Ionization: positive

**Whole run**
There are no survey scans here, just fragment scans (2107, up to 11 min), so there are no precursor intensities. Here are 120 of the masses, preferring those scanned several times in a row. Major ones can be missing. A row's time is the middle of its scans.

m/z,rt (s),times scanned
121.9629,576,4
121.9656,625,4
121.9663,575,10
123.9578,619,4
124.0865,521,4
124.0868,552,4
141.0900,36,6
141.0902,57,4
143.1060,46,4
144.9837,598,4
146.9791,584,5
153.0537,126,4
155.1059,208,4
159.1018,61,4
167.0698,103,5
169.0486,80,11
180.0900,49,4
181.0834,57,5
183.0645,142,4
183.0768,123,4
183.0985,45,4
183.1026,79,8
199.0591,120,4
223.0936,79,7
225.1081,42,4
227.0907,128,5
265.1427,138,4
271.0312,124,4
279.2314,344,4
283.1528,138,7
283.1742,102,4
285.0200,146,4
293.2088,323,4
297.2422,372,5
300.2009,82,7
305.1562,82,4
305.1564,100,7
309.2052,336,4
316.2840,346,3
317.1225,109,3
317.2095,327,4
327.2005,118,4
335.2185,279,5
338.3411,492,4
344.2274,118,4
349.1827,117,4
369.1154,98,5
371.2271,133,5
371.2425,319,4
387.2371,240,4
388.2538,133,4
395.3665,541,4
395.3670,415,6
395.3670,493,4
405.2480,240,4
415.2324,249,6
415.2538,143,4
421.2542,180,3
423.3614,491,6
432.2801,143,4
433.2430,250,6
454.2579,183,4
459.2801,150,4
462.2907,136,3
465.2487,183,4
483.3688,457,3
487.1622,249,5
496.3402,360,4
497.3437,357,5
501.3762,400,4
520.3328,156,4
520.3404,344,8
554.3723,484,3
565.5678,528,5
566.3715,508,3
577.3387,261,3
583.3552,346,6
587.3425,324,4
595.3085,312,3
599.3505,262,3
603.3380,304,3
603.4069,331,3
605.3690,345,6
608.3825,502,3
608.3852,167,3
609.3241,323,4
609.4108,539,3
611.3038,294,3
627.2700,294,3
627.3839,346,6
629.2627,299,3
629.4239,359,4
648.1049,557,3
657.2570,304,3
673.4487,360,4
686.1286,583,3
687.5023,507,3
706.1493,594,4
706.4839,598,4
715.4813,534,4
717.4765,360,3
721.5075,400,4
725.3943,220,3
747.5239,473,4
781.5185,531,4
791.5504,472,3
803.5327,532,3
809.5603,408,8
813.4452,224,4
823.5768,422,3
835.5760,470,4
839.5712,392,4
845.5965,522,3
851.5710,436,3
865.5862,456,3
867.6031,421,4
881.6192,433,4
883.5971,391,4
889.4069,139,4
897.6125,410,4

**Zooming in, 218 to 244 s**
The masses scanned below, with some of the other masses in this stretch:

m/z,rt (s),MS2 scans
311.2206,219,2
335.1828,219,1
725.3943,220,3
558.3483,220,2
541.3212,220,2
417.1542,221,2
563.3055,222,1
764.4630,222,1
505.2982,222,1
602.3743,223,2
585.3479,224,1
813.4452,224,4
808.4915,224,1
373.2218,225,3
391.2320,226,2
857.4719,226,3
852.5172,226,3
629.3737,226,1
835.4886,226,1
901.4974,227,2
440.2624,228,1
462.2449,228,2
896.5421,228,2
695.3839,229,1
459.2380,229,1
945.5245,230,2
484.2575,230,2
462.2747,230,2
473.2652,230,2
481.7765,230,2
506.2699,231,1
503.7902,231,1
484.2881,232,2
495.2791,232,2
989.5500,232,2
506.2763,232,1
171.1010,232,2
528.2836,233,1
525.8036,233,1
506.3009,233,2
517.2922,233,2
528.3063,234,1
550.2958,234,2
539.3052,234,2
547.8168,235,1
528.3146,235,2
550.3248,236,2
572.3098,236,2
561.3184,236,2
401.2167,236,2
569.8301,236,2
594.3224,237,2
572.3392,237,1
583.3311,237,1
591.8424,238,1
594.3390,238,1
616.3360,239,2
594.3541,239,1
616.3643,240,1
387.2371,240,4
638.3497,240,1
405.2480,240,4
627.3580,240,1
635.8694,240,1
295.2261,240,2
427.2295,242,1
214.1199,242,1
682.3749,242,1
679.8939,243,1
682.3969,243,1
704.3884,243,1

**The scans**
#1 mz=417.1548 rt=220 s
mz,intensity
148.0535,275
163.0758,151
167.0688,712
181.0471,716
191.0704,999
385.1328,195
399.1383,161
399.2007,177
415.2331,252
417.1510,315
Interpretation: Best ion formula, uncertain: C22H25O8+.

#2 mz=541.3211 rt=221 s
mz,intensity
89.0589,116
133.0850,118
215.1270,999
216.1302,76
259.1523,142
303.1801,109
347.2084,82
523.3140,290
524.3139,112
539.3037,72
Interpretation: Best ion formula, uncertain: C25H49O12+. A better scan would help confirm this.
Peaks: 89.0589 C4H9O2+; 133.0850 C6H13O3+; 215.1270 C11H19O4+; 259.1523 C13H23O5+; 303.1801 C15H27O6+
Structure candidates for C25H48O12 [M+H]+, most likely first: O=C(O)CCCCCCCC(=O)OCCOCCOCCOCCOCCOCCOCCOCCO (in silico) 11%; not listed 89%

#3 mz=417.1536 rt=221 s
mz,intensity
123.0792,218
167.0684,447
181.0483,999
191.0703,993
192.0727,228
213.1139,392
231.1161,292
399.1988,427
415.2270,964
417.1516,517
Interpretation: Best ion formula, uncertain: C22H25O8+. A better scan would help confirm this.

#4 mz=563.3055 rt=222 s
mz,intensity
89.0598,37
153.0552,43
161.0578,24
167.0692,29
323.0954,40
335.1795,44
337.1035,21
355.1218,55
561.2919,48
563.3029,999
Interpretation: Best ion formula, uncertain: C25H48NaO12+. This ion alone may not settle the call.

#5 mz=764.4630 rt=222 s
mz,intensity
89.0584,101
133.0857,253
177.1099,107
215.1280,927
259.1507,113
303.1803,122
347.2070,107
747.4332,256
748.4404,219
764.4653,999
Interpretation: Losses from the precursor: NH3 to 747.4332. By mass alone: 133.0857 C6H13O3+. Possible markers: 133.0857 (polyethylene glycol unit).

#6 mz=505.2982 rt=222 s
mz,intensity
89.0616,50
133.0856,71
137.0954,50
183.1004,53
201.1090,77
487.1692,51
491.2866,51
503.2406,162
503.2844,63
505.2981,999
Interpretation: By mass alone: 137.0954 C9H13O+, 133.0856 C6H13O3+. Possible markers: 133.0856 (polyethylene glycol unit).

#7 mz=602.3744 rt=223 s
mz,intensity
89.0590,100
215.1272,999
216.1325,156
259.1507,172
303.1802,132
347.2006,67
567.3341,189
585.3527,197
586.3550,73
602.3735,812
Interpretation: [M+NH4]+ of C27H52O13; best candidate, uncertain: C#CCOCCOCCOCCOCCOCCOCCOCCOCCOCCOCCOCCOCCO. A better scan would help confirm this.
Peaks: 89.0590 C4H9O2+; 215.1272 C11H19O4+; 303.1802 C15H27O6+; 567.3341 C27H51O12+ (loss of H2O + NH3); 602.3735 C27H56NO13+ (precursor)
Structure candidates for C27H52O13 [M+NH4]+, most likely first: C#CCOCCOCCOCCOCCOCCOCCOCCOCCOCCOCCOCCOCCO 65%; not listed 35%

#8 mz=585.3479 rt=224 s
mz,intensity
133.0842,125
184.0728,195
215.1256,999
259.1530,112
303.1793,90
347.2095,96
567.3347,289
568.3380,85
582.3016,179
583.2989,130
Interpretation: Comes out with scan 7, and the two masses fit one molecule, C27H52O13, as [M+NH4]+ there and [M+H]+ here. The ion is then C27H53O13+.

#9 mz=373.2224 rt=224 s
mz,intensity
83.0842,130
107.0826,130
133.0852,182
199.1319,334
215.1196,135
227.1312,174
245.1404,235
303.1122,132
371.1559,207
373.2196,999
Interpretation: Best ion formula, uncertain: C19H33O7+. A better scan would help confirm this.

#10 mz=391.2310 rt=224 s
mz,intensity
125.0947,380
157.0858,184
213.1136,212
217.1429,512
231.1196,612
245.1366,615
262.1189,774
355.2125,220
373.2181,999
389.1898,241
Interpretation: [M+H]+ of C20H32F2O5; best candidate, uncertain: Lubiprostone, CCCCC(F)(F)C1(O)CCC2C(CC(=O)C2CCCCCCC(=O)O)O1. A better scan would help confirm this.
Peaks: 125.0947 C8H13O+; 157.0858 C8H13O3+; 217.1429 C11H21O4+ (loss of C9H12F2O); 245.1366 C12H21O5+ (loss of C8H12F2); 373.2181 C20H31F2O4+ (loss of H2O)
Structure candidates for C20H32F2O5 [M+H]+, most likely first: Lubiprostone, CCCCC(F)(F)C1(O)CCC2C(CC(=O)C2CCCCCCC(=O)O)O1 52%; CCCCC(F)(F)C1(O)CCC2C(CCCCCCC(=O)O)C(=O)C1C2O 4%; not listed 44%

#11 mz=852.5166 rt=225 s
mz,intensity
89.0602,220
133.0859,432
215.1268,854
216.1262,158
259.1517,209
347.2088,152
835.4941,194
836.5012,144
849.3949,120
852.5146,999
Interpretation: Best ion formula, uncertain: C38H78NO19+.
Peaks: 89.0602 C4H9O2+; 133.0859 C6H13O3+; 215.1268 C11H19O4+; 259.1517 C13H23O5+; 347.2088 C20H29NO4+•; 852.5146 C38H78NO19+ (precursor)
Structure candidates for C38H74O19 [M+NH4]+, most likely first: O=C(O)CCCCCCCC(=O)OCCOCCOCCOCCOCCOCCOCCOCCOCCOCCOCCOCCOCCOCC(O)CO (in silico) 16%; not listed 84%

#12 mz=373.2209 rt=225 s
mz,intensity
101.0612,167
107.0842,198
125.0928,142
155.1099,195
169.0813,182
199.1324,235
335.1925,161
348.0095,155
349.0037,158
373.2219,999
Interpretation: Best ion formula, uncertain: C19H33O7+. A better scan would help confirm this.

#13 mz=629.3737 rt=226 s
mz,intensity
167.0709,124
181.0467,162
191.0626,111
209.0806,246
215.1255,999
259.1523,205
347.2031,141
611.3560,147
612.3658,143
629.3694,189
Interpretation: Ion formula C29H57O14+; adduct and structure open. A better scan would help confirm this.

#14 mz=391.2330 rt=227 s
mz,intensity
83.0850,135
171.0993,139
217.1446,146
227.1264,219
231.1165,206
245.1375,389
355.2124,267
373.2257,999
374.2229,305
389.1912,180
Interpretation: Best ion formula, uncertain: C19H35O8+. A better scan would help confirm this.

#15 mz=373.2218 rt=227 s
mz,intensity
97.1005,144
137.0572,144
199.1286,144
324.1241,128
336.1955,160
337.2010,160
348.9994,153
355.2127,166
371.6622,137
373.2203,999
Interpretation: Best ion formula, uncertain: C19H33O7+. A better scan would help confirm this.

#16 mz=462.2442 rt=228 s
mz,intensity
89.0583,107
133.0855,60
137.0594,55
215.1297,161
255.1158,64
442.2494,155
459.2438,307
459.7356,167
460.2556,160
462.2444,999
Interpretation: By mass alone: 133.0855 C6H13O3+. Possible markers: 133.0855 (polyethylene glycol unit).

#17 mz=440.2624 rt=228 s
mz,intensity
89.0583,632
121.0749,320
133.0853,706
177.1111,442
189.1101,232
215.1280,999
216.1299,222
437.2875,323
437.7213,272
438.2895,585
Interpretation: By mass alone: 133.0853 C6H13O3+, 121.0749 C7H9N2+. Possible markers: 133.0853 (polyethylene glycol unit).

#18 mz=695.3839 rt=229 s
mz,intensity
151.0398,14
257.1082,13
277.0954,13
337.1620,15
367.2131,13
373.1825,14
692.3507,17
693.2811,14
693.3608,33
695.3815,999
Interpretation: Best ion formula, uncertain: C31H60NaO15+. This ion alone may not settle the call.

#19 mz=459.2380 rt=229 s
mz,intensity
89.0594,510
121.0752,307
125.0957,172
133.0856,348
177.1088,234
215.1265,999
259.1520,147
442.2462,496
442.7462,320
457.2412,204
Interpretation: By mass alone: 133.0856 C6H13O3+, 125.0957 C8H13O+, 121.0752 C7H9N2+, 89.0594 C4H9O2+. Possible markers: 133.0856 (polyethylene glycol unit), 89.0594 (polyethylene glycol unit).

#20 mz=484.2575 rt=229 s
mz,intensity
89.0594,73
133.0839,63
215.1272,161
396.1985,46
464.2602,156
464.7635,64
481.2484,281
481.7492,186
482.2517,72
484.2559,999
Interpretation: By mass alone: 89.0594 C4H9O2+. Possible markers: 89.0594 (polyethylene glycol unit).

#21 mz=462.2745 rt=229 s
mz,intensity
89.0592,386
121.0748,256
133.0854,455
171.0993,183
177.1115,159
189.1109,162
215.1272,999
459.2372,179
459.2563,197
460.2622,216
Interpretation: By mass alone: 133.0854 C6H13O3+, 121.0748 C7H9N2+, 89.0592 C4H9O2+. Possible markers: 133.0854 (polyethylene glycol unit), 89.0592 (polyethylene glycol unit).

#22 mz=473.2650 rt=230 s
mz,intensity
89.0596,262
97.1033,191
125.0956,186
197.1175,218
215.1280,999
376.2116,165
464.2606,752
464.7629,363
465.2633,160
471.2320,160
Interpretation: By mass alone: 125.0956 C8H13O+, 89.0596 C4H9O2+. Possible markers: 89.0596 (polyethylene glycol unit).

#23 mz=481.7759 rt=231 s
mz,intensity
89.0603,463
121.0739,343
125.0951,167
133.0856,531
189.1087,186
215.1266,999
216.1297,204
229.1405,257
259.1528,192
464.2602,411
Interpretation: By mass alone: 133.0856 C6H13O3+. Possible markers: 133.0856 (polyethylene glycol unit).

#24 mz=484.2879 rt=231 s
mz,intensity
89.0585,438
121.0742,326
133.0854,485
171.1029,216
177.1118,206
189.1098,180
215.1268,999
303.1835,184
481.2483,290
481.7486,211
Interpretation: Best ion formula, uncertain: C25H42NO8+. A better scan would help confirm this.
Peaks: 89.0585 C4H9O2+; 133.0854 C6H13O3+; 171.1029 C12H13N+•; 177.1118 C8H17O4+; 215.1268 C11H19O4+

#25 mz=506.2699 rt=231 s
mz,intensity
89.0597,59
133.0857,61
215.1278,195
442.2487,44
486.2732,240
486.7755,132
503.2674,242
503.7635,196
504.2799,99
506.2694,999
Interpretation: By mass alone: 133.0857 C6H13O3+, 89.0597 C4H9O2+. Possible markers: 133.0857 (polyethylene glycol unit), 89.0597 (polyethylene glycol unit).

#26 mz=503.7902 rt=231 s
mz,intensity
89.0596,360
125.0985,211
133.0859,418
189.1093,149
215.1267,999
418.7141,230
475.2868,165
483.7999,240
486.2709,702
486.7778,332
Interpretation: By mass alone: 133.0859 C6H13O3+, 89.0596 C4H9O2+. Possible markers: 133.0859 (polyethylene glycol unit), 89.0596 (polyethylene glycol unit).

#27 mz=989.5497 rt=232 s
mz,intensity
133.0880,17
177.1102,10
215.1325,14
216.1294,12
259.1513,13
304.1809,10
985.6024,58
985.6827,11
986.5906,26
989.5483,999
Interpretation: Best ion formula, uncertain: C46H85O22+. This ion alone may not settle the call.

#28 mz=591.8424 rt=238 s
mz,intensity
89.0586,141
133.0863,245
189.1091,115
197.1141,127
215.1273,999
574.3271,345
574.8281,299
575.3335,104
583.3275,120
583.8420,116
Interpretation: By mass alone: 89.0586 C4H9O2+.

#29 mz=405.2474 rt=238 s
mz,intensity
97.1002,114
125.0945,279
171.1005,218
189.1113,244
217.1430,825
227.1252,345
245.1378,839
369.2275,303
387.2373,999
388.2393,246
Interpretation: Best ion formula, uncertain: C20H37O8+. A better scan would help confirm this.
Peaks: 97.1002 C7H13+; 171.1005 C9H15O3+; 189.1113 C9H17O4+; 217.1430 C11H21O4+ (loss of C9H16O4); 245.1378 C12H21O5+ (loss of C8H16O3); 387.2373 C20H35O7+ (loss of H2O)

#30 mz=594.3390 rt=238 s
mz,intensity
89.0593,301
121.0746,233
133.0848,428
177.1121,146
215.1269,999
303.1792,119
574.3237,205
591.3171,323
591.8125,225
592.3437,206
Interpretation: By mass alone: 89.0593 C4H9O2+. Possible markers: 89.0593 (polyethylene glycol unit).

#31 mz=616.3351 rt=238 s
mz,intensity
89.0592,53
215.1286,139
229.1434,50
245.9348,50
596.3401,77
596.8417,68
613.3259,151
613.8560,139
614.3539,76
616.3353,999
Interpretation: By mass alone: 89.0592 C4H9O2+. Possible markers: 89.0592 (polyethylene glycol unit).

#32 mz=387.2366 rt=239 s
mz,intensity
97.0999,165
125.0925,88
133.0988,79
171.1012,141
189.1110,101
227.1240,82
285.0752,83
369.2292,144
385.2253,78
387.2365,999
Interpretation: Best ion formula, uncertain: C20H35O7+. A better scan would help confirm this.

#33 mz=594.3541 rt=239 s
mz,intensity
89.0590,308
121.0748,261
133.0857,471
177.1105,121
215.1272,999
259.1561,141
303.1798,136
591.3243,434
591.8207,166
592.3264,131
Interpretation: By mass alone: 133.0857 C6H13O3+, 121.0748 C7H9N2+, 89.0590 C4H9O2+. Possible markers: 133.0857 (polyethylene glycol unit), 89.0590 (polyethylene glycol unit).

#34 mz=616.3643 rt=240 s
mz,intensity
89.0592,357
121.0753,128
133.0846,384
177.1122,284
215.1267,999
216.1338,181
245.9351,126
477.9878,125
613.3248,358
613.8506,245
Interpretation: By mass alone: 121.0753 C7H9N2+, 89.0592 C4H9O2+. Possible markers: 89.0592 (polyethylene glycol unit).

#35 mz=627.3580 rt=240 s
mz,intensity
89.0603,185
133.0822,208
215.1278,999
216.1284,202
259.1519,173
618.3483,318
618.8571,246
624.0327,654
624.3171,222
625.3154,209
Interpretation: No confident match or formula.

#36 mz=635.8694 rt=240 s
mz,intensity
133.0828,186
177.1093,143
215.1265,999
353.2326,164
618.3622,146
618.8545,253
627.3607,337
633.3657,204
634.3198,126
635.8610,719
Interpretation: Unassigned.

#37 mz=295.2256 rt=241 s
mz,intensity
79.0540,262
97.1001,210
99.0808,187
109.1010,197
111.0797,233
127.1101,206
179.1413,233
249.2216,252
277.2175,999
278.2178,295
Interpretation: Ion formula C18H31O3+; adduct and structure open. A better scan would help confirm this.

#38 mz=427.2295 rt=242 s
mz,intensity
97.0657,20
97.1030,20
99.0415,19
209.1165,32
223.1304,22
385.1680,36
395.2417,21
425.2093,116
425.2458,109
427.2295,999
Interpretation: Best ion formula, uncertain: C20H36NaO8+. A better scan would help confirm this.

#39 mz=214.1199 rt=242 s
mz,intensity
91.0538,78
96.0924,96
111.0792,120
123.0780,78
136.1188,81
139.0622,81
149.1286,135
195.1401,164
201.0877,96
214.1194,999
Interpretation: Ion formula C12H17NNaO+; adduct and structure open. This ion alone may not settle the call.

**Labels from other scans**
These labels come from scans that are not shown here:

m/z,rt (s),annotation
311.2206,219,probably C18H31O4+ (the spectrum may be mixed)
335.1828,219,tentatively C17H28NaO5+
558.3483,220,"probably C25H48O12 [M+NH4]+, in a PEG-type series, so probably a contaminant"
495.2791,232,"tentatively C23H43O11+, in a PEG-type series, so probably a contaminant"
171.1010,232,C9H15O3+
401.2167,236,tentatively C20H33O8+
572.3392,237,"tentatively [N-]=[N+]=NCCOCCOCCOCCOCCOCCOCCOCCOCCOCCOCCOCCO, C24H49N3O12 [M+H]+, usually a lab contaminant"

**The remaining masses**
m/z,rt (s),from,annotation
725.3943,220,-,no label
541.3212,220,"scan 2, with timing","probably [M+H]+ of the molecule that gives 558.3483 (C25H48O12), in a PEG-type series, so probably a contaminant"
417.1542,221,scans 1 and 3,tentatively C22H25O8+
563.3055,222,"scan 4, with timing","probably [M+Na]+ of the molecule that gives 558.3483 (C25H48O12), in a PEG-type series, so probably a contaminant"
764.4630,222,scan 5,no label
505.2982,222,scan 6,no label
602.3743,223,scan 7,"tentatively C#CCOCCOCCOCCOCCOCCOCCOCCOCCOCCOCCOCCOCCO, C27H52O13 [M+NH4]+, usually a lab contaminant"
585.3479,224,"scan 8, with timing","probably [M+H]+ of the molecule that gives 602.3743 (tentatively C#CCOCCOCCOCCOCCOCCOCCOCCOCCOCCOCCOCCOCCO), usually a lab contaminant"
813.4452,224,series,"probably a PEG-type polymer or detergent, one of a series with steps of C2H4O"
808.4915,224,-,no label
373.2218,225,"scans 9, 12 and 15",tentatively C19H33O7+
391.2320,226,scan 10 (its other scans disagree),"tentatively Lubiprostone, C20H32F2O5 [M+H]+"
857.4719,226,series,"probably a PEG-type polymer or detergent, one of a series with steps of C2H4O"
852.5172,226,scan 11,tentatively C38H78NO19+
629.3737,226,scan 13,"probably C29H57O14+, in a PEG-type series, so probably a contaminant"
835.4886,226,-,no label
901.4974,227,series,"probably a PEG-type polymer or detergent, one of a series with steps of C2H4O"
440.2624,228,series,"probably a PEG-type polymer or detergent, one of a series with steps of C2H4O"
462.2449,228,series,"probably a PEG-type polymer or detergent, one of a series with steps of C2H4O"
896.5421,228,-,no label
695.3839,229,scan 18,tentatively C31H60NaO15+
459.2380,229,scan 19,no label
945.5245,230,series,"probably a PEG-type polymer or detergent, one of a series with steps of C2H4O"
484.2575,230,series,"probably a PEG-type polymer or detergent, one of a series with steps of C2H4O"
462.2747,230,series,"probably a PEG-type polymer or detergent, one of a series with steps of C2H4O"
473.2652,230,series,"probably a PEG-type polymer or detergent, one of a series with steps of C2H4O"
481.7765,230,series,"probably a PEG-type polymer or detergent, one of a series with steps of C2H4O"
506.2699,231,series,"probably a PEG-type polymer or detergent, one of a series with steps of C2H4O"
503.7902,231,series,"probably a PEG-type polymer or detergent, one of a series with steps of C2H4O"
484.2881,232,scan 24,"tentatively C25H42NO8+, in a PEG-type series, so probably a contaminant"
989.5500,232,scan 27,"tentatively C46H85O22+, in a PEG-type series, so probably a contaminant"
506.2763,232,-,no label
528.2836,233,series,"probably a PEG-type polymer or detergent, one of a series with steps of C2H4O"
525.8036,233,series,"probably a PEG-type polymer or detergent, one of a series with steps of C2H4O"
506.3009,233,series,"probably a PEG-type polymer or detergent, one of a series with steps of C2H4O"
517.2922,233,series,"probably a PEG-type polymer or detergent, one of a series with steps of C2H4O"
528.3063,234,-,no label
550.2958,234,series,"probably a PEG-type polymer or detergent, one of a series with steps of C2H4O"
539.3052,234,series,"probably a PEG-type polymer or detergent, one of a series with steps of C2H4O"
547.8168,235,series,"probably a PEG-type polymer or detergent, one of a series with steps of C2H4O"
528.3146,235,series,"probably a PEG-type polymer or detergent, one of a series with steps of C2H4O"
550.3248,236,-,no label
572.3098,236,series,"probably a PEG-type polymer or detergent, one of a series with steps of C2H4O"
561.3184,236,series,"probably a PEG-type polymer or detergent, one of a series with steps of C2H4O"
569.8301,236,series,"probably a PEG-type polymer or detergent, one of a series with steps of C2H4O"
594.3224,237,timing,"probably [M+Na]+ of the molecule that gives 572.3392 (C24H49N3O12), usually a lab contaminant"
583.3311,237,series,"probably a PEG-type polymer or detergent, one of a series with steps of C2H4O"
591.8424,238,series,"probably a PEG-type polymer or detergent, one of a series with steps of C2H4O"
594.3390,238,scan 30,no label
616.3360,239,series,"probably a PEG-type polymer or detergent, one of a series with steps of C2H4O"
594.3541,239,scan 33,no label
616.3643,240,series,"probably a PEG-type polymer or detergent, one of a series with steps of C2H4O"
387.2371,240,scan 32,tentatively C20H35O7+
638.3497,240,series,"probably a PEG-type polymer or detergent, one of a series with steps of C2H4O"
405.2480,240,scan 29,tentatively C20H37O8+
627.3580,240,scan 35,no label
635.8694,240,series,"probably a PEG-type polymer or detergent, one of a series with steps of C2H4O"
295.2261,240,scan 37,probably C18H31O3+
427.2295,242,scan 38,tentatively C20H36NaO8+
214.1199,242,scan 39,probably C12H17NNaO+
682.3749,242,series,"probably a PEG-type polymer or detergent, one of a series with steps of C2H4O"
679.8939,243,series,"probably a PEG-type polymer or detergent, one of a series with steps of C2H4O"
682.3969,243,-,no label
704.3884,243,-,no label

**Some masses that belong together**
- At 220 s, 3 masses probably come from one molecule, C25H48O12, in a PEG-type series, so probably a contaminant: 558.3483 [M+NH4]+, 541.3212 [M+H]+ and 563.3055 [M+Na]+.
- At 223 s, 2 masses probably come from one molecule, tentatively C#CCOCCOCCOCCOCCOCCOCCOCCOCCOCCOCCOCCOCCO (C27H52O13), usually a lab contaminant: 602.3743 [M+NH4]+ and 585.3479 [M+H]+.
- At 237 s, 2 masses probably come from one molecule, tentatively [N-]=[N+]=NCCOCCOCCOCCOCCOCCOCCOCCOCCOCCOCCOCCO (C24H49N3O12), usually a lab contaminant: 572.3392 [M+H]+ and 594.3224 [M+Na]+.